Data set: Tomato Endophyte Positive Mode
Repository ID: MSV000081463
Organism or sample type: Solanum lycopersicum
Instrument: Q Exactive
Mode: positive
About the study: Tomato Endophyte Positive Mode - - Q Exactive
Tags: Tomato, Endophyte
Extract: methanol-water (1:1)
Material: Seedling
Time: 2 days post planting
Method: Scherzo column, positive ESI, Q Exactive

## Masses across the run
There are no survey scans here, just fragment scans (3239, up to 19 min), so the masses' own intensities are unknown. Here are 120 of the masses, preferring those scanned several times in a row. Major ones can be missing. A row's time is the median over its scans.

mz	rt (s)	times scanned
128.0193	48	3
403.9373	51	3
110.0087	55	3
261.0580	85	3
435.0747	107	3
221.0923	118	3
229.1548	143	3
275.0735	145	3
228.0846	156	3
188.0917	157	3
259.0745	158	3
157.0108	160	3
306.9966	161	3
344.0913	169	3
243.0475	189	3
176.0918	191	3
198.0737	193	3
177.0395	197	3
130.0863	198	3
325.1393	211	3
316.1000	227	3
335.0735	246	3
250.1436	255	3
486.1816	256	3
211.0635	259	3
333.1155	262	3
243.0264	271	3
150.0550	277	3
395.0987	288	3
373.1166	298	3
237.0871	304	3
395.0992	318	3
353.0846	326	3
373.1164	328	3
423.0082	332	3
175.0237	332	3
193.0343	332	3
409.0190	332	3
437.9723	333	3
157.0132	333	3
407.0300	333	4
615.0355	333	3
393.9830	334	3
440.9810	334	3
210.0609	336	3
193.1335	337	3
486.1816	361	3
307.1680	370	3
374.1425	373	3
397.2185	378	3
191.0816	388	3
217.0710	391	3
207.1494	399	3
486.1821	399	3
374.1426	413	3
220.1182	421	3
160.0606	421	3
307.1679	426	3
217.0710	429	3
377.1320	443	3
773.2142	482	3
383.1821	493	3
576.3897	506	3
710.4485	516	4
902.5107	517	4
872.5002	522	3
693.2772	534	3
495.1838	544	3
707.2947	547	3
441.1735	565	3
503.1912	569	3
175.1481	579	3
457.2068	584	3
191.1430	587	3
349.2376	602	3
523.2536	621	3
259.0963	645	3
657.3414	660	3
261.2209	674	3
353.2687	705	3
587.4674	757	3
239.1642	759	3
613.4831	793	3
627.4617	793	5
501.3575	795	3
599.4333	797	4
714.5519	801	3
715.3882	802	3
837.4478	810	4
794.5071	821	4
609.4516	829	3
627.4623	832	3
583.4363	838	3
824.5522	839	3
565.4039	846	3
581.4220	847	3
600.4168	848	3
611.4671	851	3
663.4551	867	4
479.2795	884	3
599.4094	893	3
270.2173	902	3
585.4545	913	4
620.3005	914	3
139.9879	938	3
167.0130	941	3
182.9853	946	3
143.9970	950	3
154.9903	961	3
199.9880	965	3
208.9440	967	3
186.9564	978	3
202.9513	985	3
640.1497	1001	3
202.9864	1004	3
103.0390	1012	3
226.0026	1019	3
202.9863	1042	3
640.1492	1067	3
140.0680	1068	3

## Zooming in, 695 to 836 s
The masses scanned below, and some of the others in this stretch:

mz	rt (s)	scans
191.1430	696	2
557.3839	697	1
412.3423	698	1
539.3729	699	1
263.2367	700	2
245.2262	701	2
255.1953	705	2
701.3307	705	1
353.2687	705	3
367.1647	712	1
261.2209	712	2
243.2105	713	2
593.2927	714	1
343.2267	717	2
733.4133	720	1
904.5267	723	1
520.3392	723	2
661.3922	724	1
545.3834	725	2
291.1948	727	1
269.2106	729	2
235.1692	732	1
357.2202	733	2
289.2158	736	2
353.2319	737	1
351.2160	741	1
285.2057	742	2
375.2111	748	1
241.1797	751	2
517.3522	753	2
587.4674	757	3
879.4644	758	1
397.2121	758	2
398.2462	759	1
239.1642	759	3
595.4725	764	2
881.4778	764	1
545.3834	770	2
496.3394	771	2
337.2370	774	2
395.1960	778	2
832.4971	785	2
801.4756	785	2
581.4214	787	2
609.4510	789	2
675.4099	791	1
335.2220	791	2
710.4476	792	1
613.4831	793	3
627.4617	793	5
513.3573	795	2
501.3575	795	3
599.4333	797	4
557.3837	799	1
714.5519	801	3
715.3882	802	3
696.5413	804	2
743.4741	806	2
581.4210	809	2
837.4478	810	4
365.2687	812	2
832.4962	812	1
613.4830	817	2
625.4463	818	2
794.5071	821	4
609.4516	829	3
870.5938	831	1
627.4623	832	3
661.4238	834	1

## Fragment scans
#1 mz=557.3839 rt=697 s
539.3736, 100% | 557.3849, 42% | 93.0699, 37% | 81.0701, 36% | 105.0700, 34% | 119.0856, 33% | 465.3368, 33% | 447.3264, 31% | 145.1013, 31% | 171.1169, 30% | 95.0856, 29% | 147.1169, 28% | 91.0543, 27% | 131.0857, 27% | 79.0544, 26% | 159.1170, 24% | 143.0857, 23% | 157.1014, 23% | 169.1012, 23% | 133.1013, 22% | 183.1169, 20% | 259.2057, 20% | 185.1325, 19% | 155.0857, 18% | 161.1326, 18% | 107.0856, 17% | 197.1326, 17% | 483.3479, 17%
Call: The ion is C34H53O6+.
Peaks: 79.0544 C6H7+; 81.0701 C6H9+; 91.0543 C7H7+; 93.0699 C7H9+; 95.0856 C7H11+; 105.0700 C8H9+; 107.0856 C8H11+; 119.0856 C9H11+; 131.0857 C10H11+; 133.1013 C10H13+; 143.0857 C11H11+; 145.1013 C11H13+; 147.1169 C11H15+; 155.0857 C12H11+; 157.1014 C12H13+; 159.1170 C12H15+; 161.1326 C12H17+; 169.1012 C13H13+; 171.1169 C13H15+; 183.1169 C14H15+; 185.1325 C14H17+; 197.1326 C15H17+; 259.2057 C18H27O+; 447.3264 C31H43O2+; 465.3368 C31H45O3+ (C3H8O3 lost); 483.3479 C31H47O4+ (C3H6O2 lost); 539.3736 C34H51O5+ (H2O lost); 557.3849 C34H53O6+ (precursor)

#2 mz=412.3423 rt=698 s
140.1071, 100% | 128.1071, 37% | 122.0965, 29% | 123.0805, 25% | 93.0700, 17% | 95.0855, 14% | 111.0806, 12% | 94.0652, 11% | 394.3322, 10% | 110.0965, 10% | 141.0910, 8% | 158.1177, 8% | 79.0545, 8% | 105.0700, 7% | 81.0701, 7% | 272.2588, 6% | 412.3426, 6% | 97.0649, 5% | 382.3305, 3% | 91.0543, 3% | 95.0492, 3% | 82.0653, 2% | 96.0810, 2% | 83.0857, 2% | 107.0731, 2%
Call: The ion is C24H46NO4+.
Peaks: 79.0545 C6H7+; 81.0701 C6H9+; 93.0700 C7H9+; 94.0652 C6H8N+; 95.0855 C7H11+; 97.0649 C6H9O+; 105.0700 C8H9+; 110.0965 C7H12N+; 111.0806 C7H11O+; 122.0965 C8H12N+; 123.0805 C8H11O+; 128.1071 C7H14NO+; 140.1071 C8H14NO+; 141.0910 C8H13O2+; 158.1177 C8H16NO2+; 272.2588 C16H34NO2+; 394.3322 C24H44NO3+ (H2O lost); 412.3426 C24H46NO4+ (precursor)

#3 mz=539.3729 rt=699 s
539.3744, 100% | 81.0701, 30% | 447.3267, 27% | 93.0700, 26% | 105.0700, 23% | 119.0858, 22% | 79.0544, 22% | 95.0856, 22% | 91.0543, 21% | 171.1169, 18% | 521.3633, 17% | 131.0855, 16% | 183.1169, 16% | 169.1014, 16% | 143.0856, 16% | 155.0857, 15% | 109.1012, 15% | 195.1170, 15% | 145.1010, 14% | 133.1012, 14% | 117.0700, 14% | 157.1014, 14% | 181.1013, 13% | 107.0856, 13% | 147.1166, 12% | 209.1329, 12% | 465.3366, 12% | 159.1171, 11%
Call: The ion is C34H51O5+.
Peaks: 79.0544 C6H7+; 81.0701 C6H9+; 91.0543 C7H7+; 93.0700 C7H9+; 95.0856 C7H11+; 105.0700 C8H9+; 107.0856 C8H11+; 109.1012 C8H13+; 117.0700 C9H9+; 119.0858 C9H11+; 131.0855 C10H11+; 133.1012 C10H13+; 143.0856 C11H11+; 145.1010 C11H13+; 147.1166 C11H15+; 155.0857 C12H11+; 157.1014 C12H13+; 159.1171 C12H15+; 169.1014 C13H13+; 171.1169 C13H15+; 181.1013 C14H13+; 183.1169 C14H15+; 195.1170 C15H15+; 209.1329 C16H17+; 447.3267 C31H43O2+ (C3H8O3 lost); 465.3366 C31H45O3+ (C3H6O2 lost); 521.3633 C34H49O4+ (H2O lost); 539.3744 C34H51O5+ (precursor)

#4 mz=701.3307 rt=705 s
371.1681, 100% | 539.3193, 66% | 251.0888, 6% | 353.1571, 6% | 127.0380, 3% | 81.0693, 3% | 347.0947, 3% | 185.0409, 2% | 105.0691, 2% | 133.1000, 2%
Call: Formula candidates: C40H44F3N4O4+ 0.55; C43H43F2N4O3+ 0.36. Top candidate: [M+H]+ of C40H43F3N4O4.

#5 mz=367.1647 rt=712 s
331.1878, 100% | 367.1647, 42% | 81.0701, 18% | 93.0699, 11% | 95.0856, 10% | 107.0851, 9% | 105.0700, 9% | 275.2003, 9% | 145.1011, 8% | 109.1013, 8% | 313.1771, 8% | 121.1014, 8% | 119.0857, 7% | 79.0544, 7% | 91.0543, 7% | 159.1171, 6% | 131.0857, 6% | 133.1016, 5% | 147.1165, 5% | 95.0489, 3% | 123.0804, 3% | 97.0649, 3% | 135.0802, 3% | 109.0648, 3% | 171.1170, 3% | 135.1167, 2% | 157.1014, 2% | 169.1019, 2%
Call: Precursor loses HCl to 331.1878. By mass alone: 159.1171 C12H15+, 145.1011 C11H13+, 133.1016 C10H13+, 131.0857 C10H11+, 121.1014 C9H13+, 119.0857 C9H11+, 109.1013 C8H13+, 107.0851 C8H11+, 105.0700 C8H9+, 95.0856 C7H11+, 93.0699 C7H9+, 91.0543 C7H7+, 81.0701 C6H9+, 79.0544 C6H7+.

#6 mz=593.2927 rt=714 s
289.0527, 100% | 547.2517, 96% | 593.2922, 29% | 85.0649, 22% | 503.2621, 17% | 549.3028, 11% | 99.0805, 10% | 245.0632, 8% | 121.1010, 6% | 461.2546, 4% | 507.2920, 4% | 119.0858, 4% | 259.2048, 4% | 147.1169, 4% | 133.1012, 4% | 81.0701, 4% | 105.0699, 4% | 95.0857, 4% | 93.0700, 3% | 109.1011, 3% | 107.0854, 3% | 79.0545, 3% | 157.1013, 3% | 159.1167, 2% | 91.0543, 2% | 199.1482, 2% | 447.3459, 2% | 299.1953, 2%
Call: Best ion formula, uncertain: C29H46NaO11+.
Peaks: 85.0649 C5H9O+; 99.0805 C6H11O+; 121.1010 C9H13+; 245.0632 C8H14NaO7+; 289.0527 C9H14NaO9+; 461.2546 C26H37O7+; 547.2517 C27H40NaO10+ (C2H6O lost); 549.3028 C28H46NaO9+ (CO2 lost); 593.2922 C29H46NaO11+ (precursor)

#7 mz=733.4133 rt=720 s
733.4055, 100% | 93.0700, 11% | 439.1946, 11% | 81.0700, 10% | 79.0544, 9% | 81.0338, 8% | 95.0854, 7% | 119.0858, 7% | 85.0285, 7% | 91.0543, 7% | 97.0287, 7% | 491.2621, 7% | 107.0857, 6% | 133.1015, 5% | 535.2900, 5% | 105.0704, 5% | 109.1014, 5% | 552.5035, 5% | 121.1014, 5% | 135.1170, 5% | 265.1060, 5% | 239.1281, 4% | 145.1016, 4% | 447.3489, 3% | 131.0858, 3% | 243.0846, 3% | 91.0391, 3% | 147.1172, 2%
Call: By mass alone: 147.1172 C11H15+, 145.1016 C11H13+, 135.1170 C10H15+, 133.1015 C10H13+, 131.0858 C10H11+, 121.1014 C9H13+, 119.0858 C9H11+, 109.1014 C8H13+, 107.0857 C8H11+, 105.0704 C8H9+, 97.0287 C5H5O2+, 95.0854 C7H11+, 93.0700 C7H9+, 91.0543 C7H7+, 91.0391 C3H7O3+, 85.0285 C4H5O2+, 81.0700 C6H9+, 81.0338 C5H5O+, 79.0544 C6H7+. Formula candidates: C38H62NaO12+ 0.23. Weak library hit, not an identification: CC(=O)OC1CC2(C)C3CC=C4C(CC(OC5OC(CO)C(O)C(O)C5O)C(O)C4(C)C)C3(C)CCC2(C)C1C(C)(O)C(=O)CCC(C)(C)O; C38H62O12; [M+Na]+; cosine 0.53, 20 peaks. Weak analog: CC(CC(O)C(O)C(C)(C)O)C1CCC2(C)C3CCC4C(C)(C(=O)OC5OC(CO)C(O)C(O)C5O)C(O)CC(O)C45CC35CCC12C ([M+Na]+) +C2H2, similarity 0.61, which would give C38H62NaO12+.

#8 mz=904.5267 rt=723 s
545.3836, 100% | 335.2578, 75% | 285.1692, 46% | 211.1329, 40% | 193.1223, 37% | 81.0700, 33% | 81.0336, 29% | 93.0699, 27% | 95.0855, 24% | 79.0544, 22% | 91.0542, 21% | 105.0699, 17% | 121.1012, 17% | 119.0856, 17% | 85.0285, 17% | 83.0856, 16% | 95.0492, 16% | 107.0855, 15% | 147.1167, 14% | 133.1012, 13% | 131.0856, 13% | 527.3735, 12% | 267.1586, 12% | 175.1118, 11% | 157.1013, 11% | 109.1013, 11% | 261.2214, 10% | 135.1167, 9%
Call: Ion C45H78NO17+, likely [M+NH4]+ of C45H74O17; structure open.
Peaks: 79.0544 C6H7+; 81.0336 C5H5O+; 81.0700 C6H9+; 83.0856 C6H11+; 85.0285 C4H5O2+; 91.0542 C7H7+; 93.0699 C7H9+; 95.0492 C6H7O+; 95.0855 C7H11+; 105.0699 C8H9+; 107.0855 C8H11+; 109.1013 C8H13+; 119.0856 C9H11+; 121.1012 C9H13+; 131.0856 C10H11+; 133.1012 C10H13+; 135.1167 C10H15+; 147.1167 C11H15+; 157.1013 C12H13+; 175.1118 C12H15O+; 193.1223 C12H17O2+; 211.1329 C12H19O3+; 261.2214 C18H29O+; 267.1586 C15H23O4+; 285.1692 C15H25O5+; 335.2578 C21H35O3+; 527.3735 C33H51O5+; 545.3836 C33H53O6+

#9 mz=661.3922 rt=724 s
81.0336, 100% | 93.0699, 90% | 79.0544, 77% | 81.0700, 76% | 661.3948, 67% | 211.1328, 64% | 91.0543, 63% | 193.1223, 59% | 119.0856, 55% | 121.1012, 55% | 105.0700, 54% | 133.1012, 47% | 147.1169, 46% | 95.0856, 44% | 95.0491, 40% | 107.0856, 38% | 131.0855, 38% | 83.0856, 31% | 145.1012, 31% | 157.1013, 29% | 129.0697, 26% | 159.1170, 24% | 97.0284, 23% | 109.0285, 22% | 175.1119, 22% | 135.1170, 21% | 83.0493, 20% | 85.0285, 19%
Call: The ion is C37H57O10+.
Peaks: 79.0544 C6H7+; 81.0336 C5H5O+; 81.0700 C6H9+; 83.0493 C5H7O+; 83.0856 C6H11+; 85.0285 C4H5O2+; 91.0543 C7H7+; 93.0699 C7H9+; 95.0491 C6H7O+; 95.0856 C7H11+; 97.0284 C5H5O2+; 105.0700 C8H9+; 107.0856 C8H11+; 109.0285 C6H5O2+; 119.0856 C9H11+; 121.1012 C9H13+; 129.0697 C10H9+; 131.0855 C10H11+; 133.1012 C10H13+; 135.1170 C10H15+; 145.1012 C11H13+; 147.1169 C11H15+; 157.1013 C12H13+; 159.1170 C12H15+; 175.1119 C12H15O+; 193.1223 C12H17O2+; 211.1328 C12H19O3+; 661.3948 C37H57O10+ (precursor)

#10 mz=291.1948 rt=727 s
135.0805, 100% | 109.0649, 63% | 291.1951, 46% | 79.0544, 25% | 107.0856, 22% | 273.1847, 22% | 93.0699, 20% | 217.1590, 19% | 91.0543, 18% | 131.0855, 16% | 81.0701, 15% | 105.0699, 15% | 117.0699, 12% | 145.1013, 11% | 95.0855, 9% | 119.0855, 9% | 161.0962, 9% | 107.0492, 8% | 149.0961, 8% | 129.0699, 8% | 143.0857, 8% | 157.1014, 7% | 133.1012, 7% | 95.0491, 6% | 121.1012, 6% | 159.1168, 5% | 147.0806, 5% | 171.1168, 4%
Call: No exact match. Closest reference: nandrolone, CC12CCC3C4=C(CCC3C1CCC2O)CC(=O)CC4 ([M+H]+ 275.2006), shifted by +15.9949 (+O). Ion C18H27O3+, neutral C18H26O3. Treat the relationship as a lead only.
Peaks: 79.0544 C6H7+; 81.0701 C6H9+; 91.0543 C7H7+; 93.0699 C7H9+; 95.0491 C6H7O+; 95.0855 C7H11+; 105.0699 C8H9+; 107.0492 C7H7O+; 107.0856 C8H11+; 109.0649 C7H9O+; 117.0699 C9H9+; 119.0855 C9H11+; 121.1012 C9H13+; 129.0699 C10H9+; 131.0855 C10H11+; 133.1012 C10H13+; 135.0805 C9H11O+; 143.0857 C11H11+; 145.1013 C11H13+; 147.0806 C10H11O+; 149.0961 C10H13O+; 157.1014 C12H13+; 159.1168 C12H15+; 161.0962 C11H13O+; 171.1168 C13H15+; 273.1847 C18H25O2+ (H2O lost); 291.1951 C18H27O3+ (precursor)

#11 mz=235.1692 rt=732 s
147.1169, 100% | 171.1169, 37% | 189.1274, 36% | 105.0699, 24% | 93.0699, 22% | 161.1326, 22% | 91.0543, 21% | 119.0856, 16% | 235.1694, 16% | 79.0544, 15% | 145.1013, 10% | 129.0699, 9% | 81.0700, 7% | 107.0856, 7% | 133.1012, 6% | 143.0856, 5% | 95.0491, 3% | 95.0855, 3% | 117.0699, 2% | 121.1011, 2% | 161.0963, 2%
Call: The ion is C15H23O2+.
Peaks: 79.0544 C6H7+; 81.0700 C6H9+; 91.0543 C7H7+; 93.0699 C7H9+; 105.0699 C8H9+; 107.0856 C8H11+; 119.0856 C9H11+; 129.0699 C10H9+; 133.1012 C10H13+; 145.1013 C11H13+ (C4H10O2 lost); 147.1169 C11H15+ (C4H8O2 lost); 161.1326 C12H17+ (C3H6O2 lost); 171.1169 C13H15+; 189.1274 C13H17O+ (C2H6O lost); 235.1694 C15H23O2+ (precursor)

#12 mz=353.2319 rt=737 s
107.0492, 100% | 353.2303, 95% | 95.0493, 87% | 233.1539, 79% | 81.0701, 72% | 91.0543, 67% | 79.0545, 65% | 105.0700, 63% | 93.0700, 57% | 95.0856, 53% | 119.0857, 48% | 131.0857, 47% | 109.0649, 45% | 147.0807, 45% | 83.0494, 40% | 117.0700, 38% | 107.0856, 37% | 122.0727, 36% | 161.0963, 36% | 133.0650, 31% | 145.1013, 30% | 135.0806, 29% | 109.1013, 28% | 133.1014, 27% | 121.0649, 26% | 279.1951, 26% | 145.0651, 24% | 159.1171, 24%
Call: Formula candidates: C20H33O5+ 0.90. Under C20H33O5+: fragments: 279.1951 C17H27O3+, 233.1539 C15H21O2+, 161.0963 C11H13O+, 159.1171 C12H15+, 147.0807 C10H11O+, 145.1013 C11H13+, 145.0651 C10H9O+, 135.0806 C9H11O+, 133.1014 C10H13+, 133.0650 C9H9O+, 131.0857 C10H11+, 121.0649 C8H9O+, 119.0857 C9H11+, 117.0700 C9H9+, 109.1013 C8H13+, 109.0649 C7H9O+, 107.0856 C8H11+, 107.0492 C7H7O+, 105.0700 C8H9+, 95.0856 C7H11+, 95.0493 C6H7O+, 93.0700 C7H9+, 91.0543 C7H7+, 83.0494 C5H7O+, 81.0701 C6H9+, 79.0545 C6H7+. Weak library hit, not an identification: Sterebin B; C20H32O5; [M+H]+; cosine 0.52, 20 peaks.

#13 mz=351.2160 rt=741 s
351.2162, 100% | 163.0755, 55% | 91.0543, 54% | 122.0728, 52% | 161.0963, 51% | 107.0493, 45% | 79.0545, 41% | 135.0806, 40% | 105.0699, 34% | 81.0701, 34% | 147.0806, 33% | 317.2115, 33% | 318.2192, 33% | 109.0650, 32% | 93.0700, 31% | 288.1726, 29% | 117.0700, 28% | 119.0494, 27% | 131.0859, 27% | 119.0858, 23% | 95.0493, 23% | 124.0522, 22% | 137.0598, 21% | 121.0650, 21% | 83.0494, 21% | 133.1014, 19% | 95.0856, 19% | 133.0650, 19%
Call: Ion C20H31O5+, likely [M+H]+ of C20H30O5; structure open.
Chance of each structure for C20H30O5 [M+H]+: CCC=CCC1=C(CCCCC(CCC(=O)O)OC(C)=O)CCC1=O, p=0.06; something else, p=0.94
Peaks: 79.0545 C6H7+; 81.0701 C6H9+; 83.0494 C5H7O+; 91.0543 C7H7+; 93.0700 C7H9+; 95.0493 C6H7O+; 95.0856 C7H11+; 105.0699 C8H9+; 107.0493 C7H7O+; 109.0650 C7H9O+; 117.0700 C9H9+; 119.0494 C8H7O+; 119.0858 C9H11+; 121.0650 C8H9O+; 122.0728 C8H10O+•; 124.0522 C7H8O2+•; 131.0859 C10H11+; 133.0650 C9H9O+; 133.1014 C10H13+; 135.0806 C9H11O+; 137.0598 C8H9O2+; 147.0806 C10H11O+; 161.0963 C11H13O+; 163.0755 C10H11O2+; 288.1726 C18H24O3+•; 351.2162 C20H31O5+ (precursor)

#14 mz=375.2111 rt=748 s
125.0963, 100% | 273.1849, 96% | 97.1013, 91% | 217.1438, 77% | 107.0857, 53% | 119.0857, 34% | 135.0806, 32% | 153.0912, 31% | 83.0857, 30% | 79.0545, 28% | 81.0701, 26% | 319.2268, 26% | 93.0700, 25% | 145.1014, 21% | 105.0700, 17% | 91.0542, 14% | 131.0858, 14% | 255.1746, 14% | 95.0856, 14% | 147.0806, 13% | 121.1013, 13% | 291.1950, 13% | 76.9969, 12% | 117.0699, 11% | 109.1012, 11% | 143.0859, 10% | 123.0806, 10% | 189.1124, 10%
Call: Formula candidates: C21H31N2O2S+ 0.50. Top candidate: [M+H]+ of C21H30N2O2S. Under C21H31N2O2S+: fragment formulas: 273.1849 C18H25O2+, 255.1746 C18H23O+, 153.0912 C9H13O2+, 147.0806 C10H11O+, 145.1014 C11H13+, 143.0859 C11H11+, 135.0806 C9H11O+, 131.0858 C10H11+, 125.0963 C8H13O+, 123.0806 C8H11O+, 121.1013 C9H13+, 119.0857 C9H11+, 117.0699 C9H9+, 109.1012 C8H13+, 107.0857 C8H11+, 105.0700 C8H9+, 97.1013 C7H13+, 95.0856 C7H11+, 93.0700 C7H9+, 91.0542 C7H7+, 83.0857 C6H11+, 81.0701 C6H9+, 79.0545 C6H7+.

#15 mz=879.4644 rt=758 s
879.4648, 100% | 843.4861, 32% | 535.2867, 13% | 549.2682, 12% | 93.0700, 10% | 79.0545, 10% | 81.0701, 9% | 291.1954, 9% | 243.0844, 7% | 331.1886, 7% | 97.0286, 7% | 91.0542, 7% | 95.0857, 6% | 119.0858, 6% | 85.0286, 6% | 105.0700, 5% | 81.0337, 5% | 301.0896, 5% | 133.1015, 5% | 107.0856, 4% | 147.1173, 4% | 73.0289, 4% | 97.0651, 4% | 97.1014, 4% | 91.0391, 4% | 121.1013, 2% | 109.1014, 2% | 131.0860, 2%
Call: Precursor loses HCl to 843.4861. By mass alone: 147.1173 C11H15+, 133.1015 C10H13+, 131.0860 C10H11+, 121.1013 C9H13+, 119.0858 C9H11+, 109.1014 C8H13+, 107.0856 C8H11+, 105.0700 C8H9+, 97.1014 C7H13+, 97.0651 C6H9O+, 97.0286 C5H5O2+, 95.0857 C7H11+, 93.0700 C7H9+, 91.0542 C7H7+, 91.0391 C3H7O3+, 85.0286 C4H5O2+, 81.0701 C6H9+, 81.0337 C5H5O+, 79.0545 C6H7+, 73.0289 C3H5O2+.

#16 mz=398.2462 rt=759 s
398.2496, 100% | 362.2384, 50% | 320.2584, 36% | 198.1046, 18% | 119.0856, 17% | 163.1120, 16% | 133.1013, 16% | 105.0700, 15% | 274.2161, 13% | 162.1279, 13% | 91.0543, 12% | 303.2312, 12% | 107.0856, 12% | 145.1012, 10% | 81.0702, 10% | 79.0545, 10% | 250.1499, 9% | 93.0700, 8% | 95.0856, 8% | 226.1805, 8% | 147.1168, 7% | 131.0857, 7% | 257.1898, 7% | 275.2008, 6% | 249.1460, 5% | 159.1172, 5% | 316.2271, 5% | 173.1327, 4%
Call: By mass alone: 173.1327 C13H17+, 163.1120 C11H15O+, 162.1279 C11H16N+, 159.1172 C12H15+, 147.1168 C11H15+, 145.1012 C11H13+, 133.1013 C10H13+, 131.0857 C10H11+, 119.0856 C9H11+, 107.0856 C8H11+, 105.0700 C8H9+, 95.0856 C7H11+, 93.0700 C7H9+, 91.0543 C7H7+, 81.0702 C6H9+, 79.0545 C6H7+.

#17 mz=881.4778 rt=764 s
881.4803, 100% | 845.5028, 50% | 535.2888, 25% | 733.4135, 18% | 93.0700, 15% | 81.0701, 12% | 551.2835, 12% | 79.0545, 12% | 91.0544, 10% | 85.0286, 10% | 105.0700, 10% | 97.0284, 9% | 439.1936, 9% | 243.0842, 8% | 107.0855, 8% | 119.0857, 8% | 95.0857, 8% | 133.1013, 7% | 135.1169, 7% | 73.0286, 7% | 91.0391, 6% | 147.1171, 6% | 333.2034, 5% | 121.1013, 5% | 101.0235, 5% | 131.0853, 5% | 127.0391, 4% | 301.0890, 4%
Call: Precursor loses HCl to 845.5028. By mass alone: 147.1171 C11H15+, 135.1169 C10H15+, 133.1013 C10H13+, 131.0853 C10H11+, 127.0391 C6H7O3+, 121.1013 C9H13+, 119.0857 C9H11+, 107.0855 C8H11+, 105.0700 C8H9+, 101.0235 C4H5O3+, 97.0284 C5H5O2+, 95.0857 C7H11+, 93.0700 C7H9+, 91.0544 C7H7+, 91.0391 C3H7O3+, 85.0286 C4H5O2+, 81.0701 C6H9+, 79.0545 C6H7+, 73.0286 C3H5O2+.

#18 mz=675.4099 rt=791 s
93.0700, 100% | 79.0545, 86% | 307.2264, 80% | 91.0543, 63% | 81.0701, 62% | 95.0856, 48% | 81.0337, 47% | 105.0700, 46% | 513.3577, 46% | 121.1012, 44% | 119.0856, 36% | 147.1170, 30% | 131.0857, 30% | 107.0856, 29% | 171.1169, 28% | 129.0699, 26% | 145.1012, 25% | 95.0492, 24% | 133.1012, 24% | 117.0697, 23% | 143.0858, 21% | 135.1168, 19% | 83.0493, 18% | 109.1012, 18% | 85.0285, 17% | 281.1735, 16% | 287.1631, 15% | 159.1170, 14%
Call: Precursor loses C6H10O5 to 513.3577. Formula candidates: C38H59O10+ 0.77. Top candidate: [M+H]+ of C38H58O10. Under C38H59O10+: fragment formulas: 513.3577 C32H49O5+, 307.2264 C19H31O3+, 171.1169 C13H15+, 159.1170 C12H15+, 147.1170 C11H15+, 145.1012 C11H13+, 143.0858 C11H11+, 135.1168 C10H15+, 133.1012 C10H13+, 131.0857 C10H11+, 129.0699 C10H9+, 121.1012 C9H13+, 119.0856 C9H11+, 117.0697 C9H9+, 109.1012 C8H13+, 107.0856 C8H11+, 105.0700 C8H9+, 95.0856 C7H11+, 95.0492 C6H7O+, 93.0700 C7H9+, 91.0543 C7H7+, 85.0285 C4H5O2+, 83.0493 C5H7O+, 81.0701 C6H9+, 81.0337 C5H5O+, 79.0545 C6H7+.

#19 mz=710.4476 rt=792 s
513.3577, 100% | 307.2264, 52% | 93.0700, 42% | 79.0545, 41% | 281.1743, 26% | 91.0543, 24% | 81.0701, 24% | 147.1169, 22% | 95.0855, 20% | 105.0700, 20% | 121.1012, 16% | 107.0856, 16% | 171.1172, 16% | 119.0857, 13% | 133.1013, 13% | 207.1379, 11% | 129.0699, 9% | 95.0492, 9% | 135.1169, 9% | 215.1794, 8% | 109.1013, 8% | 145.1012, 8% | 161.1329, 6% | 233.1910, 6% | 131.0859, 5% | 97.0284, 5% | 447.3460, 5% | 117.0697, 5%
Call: Ion C38H64NO11+, likely [M+NH4]+ of C38H60O11; structure open.
Peaks: 79.0545 C6H7+; 81.0701 C6H9+; 91.0543 C7H7+; 93.0700 C7H9+; 95.0492 C6H7O+; 95.0855 C7H11+; 97.0284 C5H5O2+; 105.0700 C8H9+; 107.0856 C8H11+; 109.1013 C8H13+; 117.0697 C9H9+; 119.0857 C9H11+; 121.1012 C9H13+; 129.0699 C10H9+; 131.0859 C10H11+; 133.1013 C10H13+; 135.1169 C10H15+; 145.1012 C11H13+; 147.1169 C11H15+; 161.1329 C12H17+; 171.1172 C13H15+; 207.1379 C13H19O2+; 215.1794 C16H23+; 233.1910 C16H25O+; 281.1743 C16H25O4+; 307.2264 C19H31O3+; 447.3460 C28H47O4+; 513.3577 C32H49O5+

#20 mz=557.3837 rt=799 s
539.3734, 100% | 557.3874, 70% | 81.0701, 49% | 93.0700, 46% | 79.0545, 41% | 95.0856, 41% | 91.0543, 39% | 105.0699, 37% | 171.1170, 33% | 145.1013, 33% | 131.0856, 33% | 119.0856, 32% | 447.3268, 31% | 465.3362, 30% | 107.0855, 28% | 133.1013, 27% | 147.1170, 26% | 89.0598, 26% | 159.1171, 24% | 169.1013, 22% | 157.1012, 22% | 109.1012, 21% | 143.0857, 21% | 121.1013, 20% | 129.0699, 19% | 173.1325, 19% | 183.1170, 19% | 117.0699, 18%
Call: Precursor loses H2O to 539.3734. By mass alone: 173.1325 C13H17+, 171.1170 C13H15+, 169.1013 C13H13+, 159.1171 C12H15+, 157.1012 C12H13+, 147.1170 C11H15+, 145.1013 C11H13+, 143.0857 C11H11+, 133.1013 C10H13+, 131.0856 C10H11+, 129.0699 C10H9+, 121.1013 C9H13+, 119.0856 C9H11+, 117.0699 C9H9+, 109.1012 C8H13+, 107.0855 C8H11+, 105.0699 C8H9+, 95.0856 C7H11+, 93.0700 C7H9+, 91.0543 C7H7+, 89.0598 C4H9O2+, 81.0701 C6H9+, 79.0545 C6H7+.

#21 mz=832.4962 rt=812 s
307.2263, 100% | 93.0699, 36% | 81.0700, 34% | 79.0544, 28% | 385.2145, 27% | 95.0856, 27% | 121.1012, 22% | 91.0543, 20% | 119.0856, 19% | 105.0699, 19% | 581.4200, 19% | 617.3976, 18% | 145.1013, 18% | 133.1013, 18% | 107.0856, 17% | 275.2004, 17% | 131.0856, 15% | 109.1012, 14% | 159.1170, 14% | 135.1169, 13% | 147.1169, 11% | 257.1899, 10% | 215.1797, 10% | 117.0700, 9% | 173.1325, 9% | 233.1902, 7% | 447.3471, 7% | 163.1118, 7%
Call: By mass alone: 173.1325 C13H17+, 163.1118 C11H15O+, 159.1170 C12H15+, 147.1169 C11H15+, 145.1013 C11H13+, 135.1169 C10H15+, 133.1013 C10H13+, 131.0856 C10H11+, 121.1012 C9H13+, 119.0856 C9H11+, 117.0700 C9H9+, 109.1012 C8H13+, 107.0856 C8H11+, 105.0699 C8H9+, 95.0856 C7H11+, 93.0699 C7H9+, 91.0543 C7H7+, 81.0700 C6H9+, 79.0544 C6H7+.

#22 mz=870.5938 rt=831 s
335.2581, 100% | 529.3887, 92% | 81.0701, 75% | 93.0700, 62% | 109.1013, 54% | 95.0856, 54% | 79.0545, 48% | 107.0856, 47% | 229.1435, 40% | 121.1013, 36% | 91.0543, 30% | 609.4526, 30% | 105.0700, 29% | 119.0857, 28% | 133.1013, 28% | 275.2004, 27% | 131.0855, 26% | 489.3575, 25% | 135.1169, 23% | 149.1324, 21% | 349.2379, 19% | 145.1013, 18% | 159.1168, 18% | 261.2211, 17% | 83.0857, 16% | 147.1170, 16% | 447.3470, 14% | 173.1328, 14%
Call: Best ion formula, uncertain: C47H84NO13+. Another ion of the same compound would help confirm this.
Peaks: 79.0545 C6H7+; 81.0701 C6H9+; 83.0857 C6H11+; 91.0543 C7H7+; 93.0700 C7H9+; 95.0856 C7H11+; 105.0700 C8H9+; 107.0856 C8H11+; 109.1013 C8H13+; 119.0857 C9H11+; 121.1013 C9H13+; 131.0855 C10H11+; 133.1013 C10H13+; 135.1169 C10H15+; 145.1013 C11H13+; 147.1170 C11H15+; 149.1324 C11H17+; 159.1168 C12H15+; 173.1328 C13H17+; 229.1435 C12H21O4+; 261.2211 C18H29O+; 275.2004 C18H27O2+; 335.2581 C21H35O3+; 349.2379 C21H33O4+; 447.3470 C28H47O4+; 489.3575 C30H49O5+; 529.3887 C33H53O5+

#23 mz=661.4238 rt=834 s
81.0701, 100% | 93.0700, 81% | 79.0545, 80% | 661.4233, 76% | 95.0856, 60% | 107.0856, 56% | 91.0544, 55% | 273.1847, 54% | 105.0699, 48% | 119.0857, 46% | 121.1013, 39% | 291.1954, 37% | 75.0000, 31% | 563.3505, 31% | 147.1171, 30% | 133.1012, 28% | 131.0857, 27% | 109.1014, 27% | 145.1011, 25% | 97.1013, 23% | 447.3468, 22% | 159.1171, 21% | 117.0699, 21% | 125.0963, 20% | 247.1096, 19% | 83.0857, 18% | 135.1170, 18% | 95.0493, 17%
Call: By mass alone: 159.1171 C12H15+, 147.1171 C11H15+, 145.1011 C11H13+, 135.1170 C10H15+, 133.1012 C10H13+, 131.0857 C10H11+, 125.0963 C8H13O+, 121.1013 C9H13+, 119.0857 C9H11+, 117.0699 C9H9+, 109.1014 C8H13+, 107.0856 C8H11+, 105.0699 C8H9+, 97.1013 C7H13+, 95.0856 C7H11+, 95.0493 C6H7O+, 93.0700 C7H9+, 91.0544 C7H7+, 83.0857 C6H11+, 81.0701 C6H9+, 79.0545 C6H7+. Formula candidates: C38H62O7P+ 0.28.

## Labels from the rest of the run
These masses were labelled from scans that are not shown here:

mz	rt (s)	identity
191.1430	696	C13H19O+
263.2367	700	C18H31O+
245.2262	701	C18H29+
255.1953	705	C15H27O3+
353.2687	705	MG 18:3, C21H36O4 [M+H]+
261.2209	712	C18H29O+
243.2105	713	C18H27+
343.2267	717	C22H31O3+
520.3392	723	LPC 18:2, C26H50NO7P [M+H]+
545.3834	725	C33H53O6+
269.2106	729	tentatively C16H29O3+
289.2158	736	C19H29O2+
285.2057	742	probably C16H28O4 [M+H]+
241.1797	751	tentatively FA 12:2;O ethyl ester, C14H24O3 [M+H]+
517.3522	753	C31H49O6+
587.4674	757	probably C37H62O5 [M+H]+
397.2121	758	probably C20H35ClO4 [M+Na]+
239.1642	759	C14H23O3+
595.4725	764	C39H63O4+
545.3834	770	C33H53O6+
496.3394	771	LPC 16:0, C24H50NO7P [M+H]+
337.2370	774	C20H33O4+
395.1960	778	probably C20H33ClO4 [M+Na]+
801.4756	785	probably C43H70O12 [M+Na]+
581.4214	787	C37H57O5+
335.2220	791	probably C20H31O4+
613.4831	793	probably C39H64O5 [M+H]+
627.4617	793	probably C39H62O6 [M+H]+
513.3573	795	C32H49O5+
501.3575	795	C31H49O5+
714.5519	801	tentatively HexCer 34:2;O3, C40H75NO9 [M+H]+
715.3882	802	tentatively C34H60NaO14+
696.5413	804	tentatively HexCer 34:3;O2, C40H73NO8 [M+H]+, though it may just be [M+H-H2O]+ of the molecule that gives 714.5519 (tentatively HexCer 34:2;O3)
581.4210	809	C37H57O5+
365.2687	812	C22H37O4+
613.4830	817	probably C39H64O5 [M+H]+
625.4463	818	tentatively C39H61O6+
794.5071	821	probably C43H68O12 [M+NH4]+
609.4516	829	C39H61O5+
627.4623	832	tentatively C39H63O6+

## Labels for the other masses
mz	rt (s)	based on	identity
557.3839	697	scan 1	C34H53O6+
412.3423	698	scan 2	C24H46NO4+
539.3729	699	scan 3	C34H51O5+
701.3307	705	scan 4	unknown
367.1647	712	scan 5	unknown
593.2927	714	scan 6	tentatively C29H46NaO11+
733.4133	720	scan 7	unknown
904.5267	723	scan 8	probably C45H74O17 [M+NH4]+
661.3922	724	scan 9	C37H57O10+
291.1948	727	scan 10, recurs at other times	probably C18H26O3 [M+H]+ (perhaps background, or a peak's tail)
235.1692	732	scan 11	C15H23O2+
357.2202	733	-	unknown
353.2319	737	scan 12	unknown
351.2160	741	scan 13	probably C20H30O5 [M+H]+
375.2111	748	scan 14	unknown
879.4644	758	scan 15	unknown
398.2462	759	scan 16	unknown
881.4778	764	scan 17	unknown
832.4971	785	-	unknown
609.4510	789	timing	probably [M+H-H2O]+ of the molecule that gives 627.4617 (C39H62O6)
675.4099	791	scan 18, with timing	probably [M+H-H2O]+ of the molecule that gives 710.4476 (C38H60O11)
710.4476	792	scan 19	probably C38H60O11 [M+NH4]+
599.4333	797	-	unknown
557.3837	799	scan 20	unknown
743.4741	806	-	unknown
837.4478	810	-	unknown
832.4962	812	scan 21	unknown
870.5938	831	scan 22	tentatively C47H84NO13+
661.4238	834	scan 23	unknown

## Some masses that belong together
- At 792 s, 2 masses probably come from one molecule, C38H60O11: 710.4476 [M+NH4]+ and 675.4099 [M+H-H2O]+.
- At 793 s, 2 masses probably come from one molecule, C39H62O6: 627.4617 [M+H]+ and 609.4510 [M+H-H2O]+.